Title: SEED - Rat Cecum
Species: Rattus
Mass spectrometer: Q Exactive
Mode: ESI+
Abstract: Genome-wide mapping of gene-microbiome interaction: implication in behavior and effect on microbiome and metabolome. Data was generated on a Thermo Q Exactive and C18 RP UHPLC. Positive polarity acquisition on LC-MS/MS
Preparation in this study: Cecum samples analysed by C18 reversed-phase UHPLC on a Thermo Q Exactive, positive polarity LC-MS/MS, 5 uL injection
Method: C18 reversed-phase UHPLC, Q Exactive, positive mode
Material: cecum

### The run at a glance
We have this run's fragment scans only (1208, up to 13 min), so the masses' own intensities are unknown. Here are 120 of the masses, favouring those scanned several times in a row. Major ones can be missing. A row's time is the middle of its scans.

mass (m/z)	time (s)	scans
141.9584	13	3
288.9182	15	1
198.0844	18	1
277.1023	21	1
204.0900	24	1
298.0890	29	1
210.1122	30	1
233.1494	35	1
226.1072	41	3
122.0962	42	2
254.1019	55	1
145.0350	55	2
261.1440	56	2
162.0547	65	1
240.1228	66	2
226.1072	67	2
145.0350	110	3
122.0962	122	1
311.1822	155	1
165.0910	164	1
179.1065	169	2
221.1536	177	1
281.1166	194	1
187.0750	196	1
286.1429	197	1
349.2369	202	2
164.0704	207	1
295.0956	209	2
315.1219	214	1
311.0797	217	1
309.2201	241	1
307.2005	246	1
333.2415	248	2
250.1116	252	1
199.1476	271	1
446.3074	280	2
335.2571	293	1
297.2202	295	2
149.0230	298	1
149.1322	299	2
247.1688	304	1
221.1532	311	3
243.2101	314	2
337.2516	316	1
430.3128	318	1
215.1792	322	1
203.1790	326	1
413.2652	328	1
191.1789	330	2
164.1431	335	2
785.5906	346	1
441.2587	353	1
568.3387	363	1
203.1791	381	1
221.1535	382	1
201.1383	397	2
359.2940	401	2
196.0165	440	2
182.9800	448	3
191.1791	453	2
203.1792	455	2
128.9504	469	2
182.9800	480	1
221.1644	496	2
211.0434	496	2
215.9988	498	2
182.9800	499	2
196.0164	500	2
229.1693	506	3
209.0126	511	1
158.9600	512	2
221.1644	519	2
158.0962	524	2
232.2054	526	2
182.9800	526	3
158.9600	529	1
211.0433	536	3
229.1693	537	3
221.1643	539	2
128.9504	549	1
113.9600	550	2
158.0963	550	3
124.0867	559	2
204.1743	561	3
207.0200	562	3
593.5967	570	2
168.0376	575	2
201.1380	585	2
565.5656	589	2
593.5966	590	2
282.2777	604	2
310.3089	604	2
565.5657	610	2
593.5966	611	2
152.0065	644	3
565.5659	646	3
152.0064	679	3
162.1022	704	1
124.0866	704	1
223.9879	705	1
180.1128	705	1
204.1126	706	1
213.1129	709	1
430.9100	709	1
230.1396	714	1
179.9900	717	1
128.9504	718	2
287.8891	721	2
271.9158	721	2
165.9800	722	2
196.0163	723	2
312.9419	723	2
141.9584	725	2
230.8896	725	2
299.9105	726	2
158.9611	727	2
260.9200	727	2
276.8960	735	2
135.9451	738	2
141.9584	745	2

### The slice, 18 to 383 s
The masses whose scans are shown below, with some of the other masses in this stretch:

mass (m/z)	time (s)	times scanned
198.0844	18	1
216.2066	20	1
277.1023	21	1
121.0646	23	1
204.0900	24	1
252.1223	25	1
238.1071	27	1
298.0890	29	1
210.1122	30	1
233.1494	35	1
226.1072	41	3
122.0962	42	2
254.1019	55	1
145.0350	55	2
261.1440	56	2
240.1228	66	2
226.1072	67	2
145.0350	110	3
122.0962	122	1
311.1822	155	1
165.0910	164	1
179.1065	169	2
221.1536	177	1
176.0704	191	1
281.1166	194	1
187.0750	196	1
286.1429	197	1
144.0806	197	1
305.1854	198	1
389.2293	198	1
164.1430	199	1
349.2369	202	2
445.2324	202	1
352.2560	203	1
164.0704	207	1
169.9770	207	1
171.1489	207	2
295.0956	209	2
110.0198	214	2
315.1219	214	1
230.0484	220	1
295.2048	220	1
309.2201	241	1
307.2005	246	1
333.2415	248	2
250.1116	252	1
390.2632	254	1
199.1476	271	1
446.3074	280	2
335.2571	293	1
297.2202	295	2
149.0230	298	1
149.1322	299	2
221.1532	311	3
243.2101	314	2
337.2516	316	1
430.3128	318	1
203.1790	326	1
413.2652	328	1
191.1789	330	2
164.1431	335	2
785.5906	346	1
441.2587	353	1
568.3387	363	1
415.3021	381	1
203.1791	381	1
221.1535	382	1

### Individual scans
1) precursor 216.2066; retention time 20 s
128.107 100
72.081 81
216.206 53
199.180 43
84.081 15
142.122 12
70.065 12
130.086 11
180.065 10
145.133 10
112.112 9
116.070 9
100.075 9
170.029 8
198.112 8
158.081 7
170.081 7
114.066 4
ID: Ion C11H26N3O+, likely [M+H]+ of C11H25N3O; structure open.
Assigned peaks:
  70.065 C4H8N+
  72.081 C4H10N+
  84.081 C5H10N+
  100.075 C5H10NO+
  112.112 C7H14N+
  128.107 C7H14NO+ (C4H12N2 lost)
  142.122 C8H16NO+ (C3H10N2 lost)
  145.133 C7H17N2O+ (C4H9N lost)
  199.180 C11H23N2O+ (NH3 lost)
  216.206 C11H26N3O+ (precursor)

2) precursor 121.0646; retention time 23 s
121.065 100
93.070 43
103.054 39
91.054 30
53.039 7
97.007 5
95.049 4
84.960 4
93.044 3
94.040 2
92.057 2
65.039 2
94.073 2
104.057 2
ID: Composition C8H9O+; not identified further.
Assigned peaks:
  53.039 C4H5+ (C4H4O lost)
  65.039 C5H5+ (C3H4O lost)
  91.054 C7H7+ (CH2O lost)
  93.070 C7H9+ (CO lost)
  95.049 C6H7O+ (C2H2 lost)
  103.054 C8H7+ (H2O lost)
  121.065 C8H9O+ (precursor)

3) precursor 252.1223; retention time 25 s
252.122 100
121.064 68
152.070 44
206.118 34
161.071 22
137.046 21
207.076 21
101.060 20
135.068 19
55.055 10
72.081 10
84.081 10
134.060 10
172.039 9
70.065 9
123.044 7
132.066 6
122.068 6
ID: Ion C13H18NO4+, likely [M+H]+ of C13H17NO4; structure open.
Assigned peaks:
  55.055 C4H7+
  70.065 C4H8N+
  72.081 C4H10N+
  84.081 C5H10N+
  101.060 C5H9O2+
  121.064 C8H9O+
  123.044 C7H7O2+
  132.066 C5H10NO3+
  134.060 C8H8NO+
  135.068 C8H9NO+•
  152.070 C8H10NO2+
  172.039 C10H6NO2+
  206.118 C12H16NO2+ (CH2O2 lost)
  252.122 C13H18NO4+ (precursor)
Chance of each structure for C13H17NO4 [M+H]+:
  25% O=C(O)C1CC(O)CN1CCc1ccccc1O
  75% none of these

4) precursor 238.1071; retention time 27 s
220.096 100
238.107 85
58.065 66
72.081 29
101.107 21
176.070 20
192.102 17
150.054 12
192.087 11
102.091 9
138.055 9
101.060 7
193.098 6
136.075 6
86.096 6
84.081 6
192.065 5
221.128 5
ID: Composition C12H16NO4+; not identified further.
Assigned peaks:
  58.065 C3H8N+
  72.081 C4H10N+
  84.081 C5H10N+
  86.096 C5H12N+
  101.060 C5H9O2+
  102.091 C5H12NO+
  136.075 C8H10NO+
  138.055 C7H8NO2+
  150.054 C8H8NO2+ (C4H8O2 lost)
  176.070 C10H10NO2+ (C2H6O2 lost)
  192.065 C10H10NO3+ (C2H6O lost)
  192.102 C11H14NO2+ (CH2O2 lost)
  220.096 C12H14NO3+ (H2O lost)
  238.107 C12H16NO4+ (precursor)

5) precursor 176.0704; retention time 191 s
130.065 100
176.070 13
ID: Ion C10H10NO2+, likely [M+H]+ of C10H9NO2; structure open.
Assigned peaks:
  130.065 C9H8N+ (CH2O2 lost)
  176.070 C10H10NO2+ (precursor)
Chance of each structure for C10H9NO2 [M+H]+:
  27% Indole-3-acetic acid, O=C(O)Cc1c[nH]c2ccccc12
  73% none of these

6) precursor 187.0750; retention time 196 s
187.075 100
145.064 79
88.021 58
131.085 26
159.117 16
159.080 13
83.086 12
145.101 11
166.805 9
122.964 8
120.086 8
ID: Composition C12H11O2+; not identified further.
Assigned peaks:
  131.085 C10H11+ (C2O2 lost)
  145.064 C10H9O+ (C2H2O lost)
  159.080 C11H11O+ (CO lost)
  187.075 C12H11O2+ (precursor)

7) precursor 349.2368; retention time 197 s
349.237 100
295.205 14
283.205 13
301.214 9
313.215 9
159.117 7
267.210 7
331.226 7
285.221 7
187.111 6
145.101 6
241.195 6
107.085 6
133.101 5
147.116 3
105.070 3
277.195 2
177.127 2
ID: [M+H]+ of C21H32O4; best candidate, uncertain: Alfadolone, CC12CC(=O)C3C(CCC4CC(O)CCC43C)C1CCC2C(=O)CO.
Assigned peaks:
  105.070 C8H9+
  107.085 C8H11+
  133.101 C10H13+
  145.101 C11H13+
  147.116 C11H15+
  159.117 C12H15+
  177.127 C12H17O+
  187.111 C13H15O+
  241.195 C18H25+
  267.210 C20H27+
  277.195 C21H25+
  283.205 C20H27O+
  285.221 C20H29O+ (CH2O2 + H2O lost)
  295.205 C21H27O+ (3 H2O lost)
  313.215 C21H29O2+ (2 H2O lost)
  331.226 C21H31O3+ (H2O lost)
  349.237 C21H33O4+ (precursor)
Chance of each structure for C21H32O4 [M+H]+:
  61% Alfadolone, CC12CC(=O)C3C(CCC4CC(O)CCC43C)C1CCC2C(=O)CO
  7% CC(=O)C1(O)CCC2C3CCC4CC(O)CCC4(C)C3C(=O)CC21C
  5% CC12CCCCC1CCC1C2C2CC3(C(O)O2)C(C(=O)CO)CCC13
  4% CC12CCC(O)CC1CCC1C2C(=O)CC2(C)C1CCC(=O)C2(C)O
  23% none of these

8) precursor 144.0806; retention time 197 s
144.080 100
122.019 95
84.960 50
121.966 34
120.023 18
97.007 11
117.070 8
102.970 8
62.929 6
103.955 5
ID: Composition C10H10N+; not identified further. Possibly formed in the source. Much of the strong signal is not assigned to this ion.

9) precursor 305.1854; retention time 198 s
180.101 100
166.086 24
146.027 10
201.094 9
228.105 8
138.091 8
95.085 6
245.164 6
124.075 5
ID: Composition C17H25N2O3+; not identified further. This scan alone may not settle the call.
Assigned peaks:
  95.085 C7H11+
  124.075 C7H10NO+
  138.091 C8H12NO+
  166.086 C9H12NO2+
  180.101 C10H14NO2+
  245.164 C15H21N2O+ (C2H4O2 lost)

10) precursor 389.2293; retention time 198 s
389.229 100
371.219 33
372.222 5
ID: [M+Na]+ of C21H34O5; best candidate, uncertain: Arbaprostil, CCCCCC(C)(O)C=CC1C(O)CC(=O)C1CC=CCCCC(=O)O. Class: Fatty Acyls.
Assigned peaks:
  371.219 C21H32NaO4+ (H2O lost)
  389.229 C21H34NaO5+ (precursor)
Chance of each structure for C21H34O5 [M+Na]+:
  65% Arbaprostil, CCCCCC(C)(O)C=CC1C(O)CC(=O)C1CC=CCCCC(=O)O
  4% Prostaglandin E2 methyl ester, CCCCCC(O)C=CC1C(O)CC(=O)C1CC=CCCCC(=O)OC
  3% CCCCCC(O)C=CC1C(CCCCCCC(=O)O)=C(C=O)CC1O
  28% none of these

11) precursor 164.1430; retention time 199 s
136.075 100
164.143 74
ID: Composition C11H18N+; not identified further. Much of the strong signal is not assigned to this ion.

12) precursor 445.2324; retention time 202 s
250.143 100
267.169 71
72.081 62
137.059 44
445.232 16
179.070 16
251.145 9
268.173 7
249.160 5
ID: [M+H]+ of C24H32N2O6; best candidate, uncertain: JBIR-94, COc1cc(CCC(=O)NCCCCNC(=O)CCc2ccc(O)c(OC)c2)ccc1O. Class: Phenols.
Assigned peaks:
  72.081 C4H10N+
  137.059 C8H9O2+
  179.070 C10H11O3+
  249.160 C14H21N2O2+
  250.143 C14H20NO3+
  267.169 C14H23N2O3+
  445.232 C24H33N2O6+ (precursor)
Chance of each structure for C24H32N2O6 [M+H]+:
  70% JBIR-94, COc1cc(CCC(=O)NCCCCNC(=O)CCc2ccc(O)c(OC)c2)ccc1O
  30% none of these

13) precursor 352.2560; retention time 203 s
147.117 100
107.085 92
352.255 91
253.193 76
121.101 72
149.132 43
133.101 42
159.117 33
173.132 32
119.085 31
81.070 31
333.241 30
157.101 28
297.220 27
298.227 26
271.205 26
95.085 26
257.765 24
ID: Small ions: 149.132 C11H17+, 147.117 C11H15+, 133.101 C10H13+, 121.101 C9H13+, 119.085 C9H11+, 107.085 C8H11+, 95.085 C7H11+, 81.070 C6H9+.

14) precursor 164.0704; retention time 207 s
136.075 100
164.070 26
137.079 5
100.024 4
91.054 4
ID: Composition C9H10NO2+; not identified further. This scan alone may not settle the call.
Assigned peaks:
  91.054 C7H7+ (C2H3NO2 lost)
  136.075 C8H10NO+ (CO lost)
  164.070 C9H10NO2+ (precursor)
Chance of each structure for C9H11NO3 [M+H-H2O]+:
  27% Tyrosine, NC(Cc1ccc(O)cc1)C(=O)O
  73% none of these

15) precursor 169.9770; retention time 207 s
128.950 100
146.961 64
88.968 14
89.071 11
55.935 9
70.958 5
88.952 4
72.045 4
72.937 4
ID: Reads as inorganic or metal-containing ion.

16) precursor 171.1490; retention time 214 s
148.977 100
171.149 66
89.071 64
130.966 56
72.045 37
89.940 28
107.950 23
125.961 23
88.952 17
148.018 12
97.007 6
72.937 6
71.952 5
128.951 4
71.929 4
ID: Best ion formula, uncertain: C9H19N2O+. Much of the strong signal is not assigned to this ion.

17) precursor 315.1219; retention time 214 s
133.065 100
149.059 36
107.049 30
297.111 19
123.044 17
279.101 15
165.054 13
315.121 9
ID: Ion C18H19O5+, likely [M+H]+ of C18H18O5; structure open.
Assigned peaks:
  107.049 C7H7O+
  123.044 C7H7O2+
  133.065 C9H9O+
  149.059 C9H9O2+
  165.054 C9H9O3+
  279.101 C18H15O3+ (2 H2O lost)
  297.111 C18H17O4+ (H2O lost)
  315.121 C18H19O5+ (precursor)
Chance of each structure for C18H18O5 [M+H]+:
  26% 5-Hydroxyenterolactone, O=C1OCC(Cc2cccc(O)c2)C1Cc1cc(O)cc(O)c1
  10% 4'-Hydroxyenterolactone, O=C1OCC(Cc2ccc(O)c(O)c2)C1Cc1cccc(O)c1
  8% 4-Hydroxyenterolactone, O=C1OCC(Cc2cccc(O)c2)C1Cc1ccc(O)c(O)c1
  4% 6'-Hydroxyenterolactone, O=C1OCC(Cc2cc(O)ccc2O)C1Cc1cccc(O)c1
  4% 6-Hydroxyenterolactone, O=C1OCC(Cc2cccc(O)c2)C1Cc1cc(O)ccc1O
  48% none of these

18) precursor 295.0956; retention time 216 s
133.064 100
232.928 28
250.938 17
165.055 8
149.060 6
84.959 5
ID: Composition C18H15O4+; not identified further. This scan alone may not settle the call.
Assigned peaks:
  133.064 C9H9O+
  149.060 C9H9O2+
  165.055 C9H9O3+

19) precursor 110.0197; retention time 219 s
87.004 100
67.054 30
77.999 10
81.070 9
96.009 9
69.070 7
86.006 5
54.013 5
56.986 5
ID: Reads as inorganic or metal-containing ion. This scan alone may not settle the call.

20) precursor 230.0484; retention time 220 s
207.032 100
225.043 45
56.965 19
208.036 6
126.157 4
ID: Reads as siloxane background ion.

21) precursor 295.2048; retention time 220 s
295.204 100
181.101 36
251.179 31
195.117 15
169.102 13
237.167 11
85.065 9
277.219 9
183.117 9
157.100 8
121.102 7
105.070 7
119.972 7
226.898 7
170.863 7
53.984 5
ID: Best ion formula, uncertain: C21H27O+.
Assigned peaks:
  85.065 C5H9O+
  105.070 C8H9+
  121.102 C9H13+
  157.100 C12H13+
  181.101 C14H13+
  183.117 C14H15+
  195.117 C15H15+
  251.179 C19H23+ (C2H4O lost)
  295.204 C21H27O+ (precursor)
Chance of each structure for C21H26O [M+H]+:
  9% CC=Cc1ccc2c(c1)CCC1C2CCC2(C)C(=O)CCC12
  9% C=Cc1cc2c(cc1C)C1CCC3(C)C(=O)CCC3C1CC2
  9% C#CCC12CCCC=C1CCC1C2=CCC2(C)C(=O)CCC12
  73% none of these

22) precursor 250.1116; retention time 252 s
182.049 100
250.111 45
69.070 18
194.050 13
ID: Ion C11H16N5S+, likely [M+H]+ of C11H15N5S; structure open.
Assigned peaks:
  69.070 C5H9+
  182.049 C6H8N5S+ (C5H8 lost)
  194.050 C7H8N5S+ (C4H8 lost)
  250.111 C11H16N5S+ (precursor)
Chance of each structure for C11H15N5S [M+H]+:
  22% N-(3-methylbut-2-enyl)-2-methylsulfanyl-7H-purin-6-amine, CSc1nc(NCC=C(C)C)c2[nH]cnc2n1
  78% none of these

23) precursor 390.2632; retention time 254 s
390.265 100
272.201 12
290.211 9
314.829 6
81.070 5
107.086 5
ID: Composition C23H36NO4+; not identified further.
Assigned peaks:
  81.070 C6H9+
  107.086 C8H11+
  272.201 C18H26NO+
  290.211 C18H28NO2+
  390.265 C23H36NO4+ (precursor)
Chance of each structure for C23H35NO4 [M+H]+:
  11% CC(C)(C)OC(=O)N1CC2C3CC(=O)CC3(C)CCC2C2(C)CCC(O)C=C12
  3% CC(C)(C)OC(=O)N1C2COCC1CC(C(=O)C13CC4CC(CC(C4)C1)C3)C2
  86% none of these

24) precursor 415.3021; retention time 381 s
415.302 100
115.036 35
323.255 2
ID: Ion C21H44NaO6+, likely [M+Na]+ of C21H44O6; structure open.
Assigned peaks:
  115.036 C3H8NaO3+
  323.255 C18H36NaO3+ (C3H8O3 lost)
  415.302 C21H44NaO6+ (precursor)

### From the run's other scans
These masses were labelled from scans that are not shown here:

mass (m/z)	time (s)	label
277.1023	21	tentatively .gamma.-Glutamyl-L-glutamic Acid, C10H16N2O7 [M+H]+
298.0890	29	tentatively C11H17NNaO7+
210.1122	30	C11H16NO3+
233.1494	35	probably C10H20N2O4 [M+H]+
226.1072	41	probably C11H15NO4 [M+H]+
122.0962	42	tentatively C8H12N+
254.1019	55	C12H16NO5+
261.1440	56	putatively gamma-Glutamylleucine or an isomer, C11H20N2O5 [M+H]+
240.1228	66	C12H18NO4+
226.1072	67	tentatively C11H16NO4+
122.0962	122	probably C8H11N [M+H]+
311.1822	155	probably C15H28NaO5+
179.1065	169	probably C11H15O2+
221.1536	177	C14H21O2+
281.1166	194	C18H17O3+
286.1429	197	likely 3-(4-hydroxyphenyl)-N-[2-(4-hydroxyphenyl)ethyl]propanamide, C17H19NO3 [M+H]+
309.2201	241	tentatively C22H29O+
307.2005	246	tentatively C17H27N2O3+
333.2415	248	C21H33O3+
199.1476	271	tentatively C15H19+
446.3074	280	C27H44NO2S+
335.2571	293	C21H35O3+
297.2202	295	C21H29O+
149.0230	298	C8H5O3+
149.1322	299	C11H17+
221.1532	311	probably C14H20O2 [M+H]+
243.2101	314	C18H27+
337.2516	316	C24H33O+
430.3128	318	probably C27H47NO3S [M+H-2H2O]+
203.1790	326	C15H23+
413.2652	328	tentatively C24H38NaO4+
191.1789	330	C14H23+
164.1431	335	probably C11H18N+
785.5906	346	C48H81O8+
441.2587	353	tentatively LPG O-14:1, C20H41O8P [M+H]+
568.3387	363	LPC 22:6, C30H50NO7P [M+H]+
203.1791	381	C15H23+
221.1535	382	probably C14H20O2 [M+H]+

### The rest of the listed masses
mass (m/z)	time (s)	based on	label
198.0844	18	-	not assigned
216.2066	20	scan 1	probably C11H25N3O [M+H]+
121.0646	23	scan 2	C8H9O+
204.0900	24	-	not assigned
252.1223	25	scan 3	probably C13H17NO4 [M+H]+
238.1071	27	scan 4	C12H16NO4+
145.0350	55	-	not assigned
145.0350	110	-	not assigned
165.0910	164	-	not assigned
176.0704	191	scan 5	probably C10H9NO2 [M+H]+
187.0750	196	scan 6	C12H11O2+
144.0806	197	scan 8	probably C10H10N+ (the spectrum may be mixed)
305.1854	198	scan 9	probably C17H25N2O3+
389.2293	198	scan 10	tentatively Arbaprostil, C21H34O5 [M+Na]+
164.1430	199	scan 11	probably C11H18N+ (the spectrum may be mixed)
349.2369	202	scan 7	tentatively Alfadolone, C21H32O4 [M+H]+
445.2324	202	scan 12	tentatively JBIR-94, C24H32N2O6 [M+H]+
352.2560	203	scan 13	not assigned
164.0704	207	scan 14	probably C9H10NO2+
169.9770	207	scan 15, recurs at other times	probably an inorganic or metal-containing ion (perhaps background, or a peak's tail)
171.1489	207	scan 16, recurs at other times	tentatively C9H19N2O+ (the spectrum may be mixed) (perhaps background, or a peak's tail)
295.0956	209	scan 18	probably C18H15O4+
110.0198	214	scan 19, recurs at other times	probably an inorganic or metal-containing ion (perhaps background, or a peak's tail)
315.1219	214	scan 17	probably C18H18O5 [M+H]+
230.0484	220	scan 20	probably a siloxane background ion
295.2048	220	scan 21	tentatively C21H27O+
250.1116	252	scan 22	probably C11H15N5S [M+H]+
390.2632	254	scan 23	C23H36NO4+
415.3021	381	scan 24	probably C21H44O6 [M+Na]+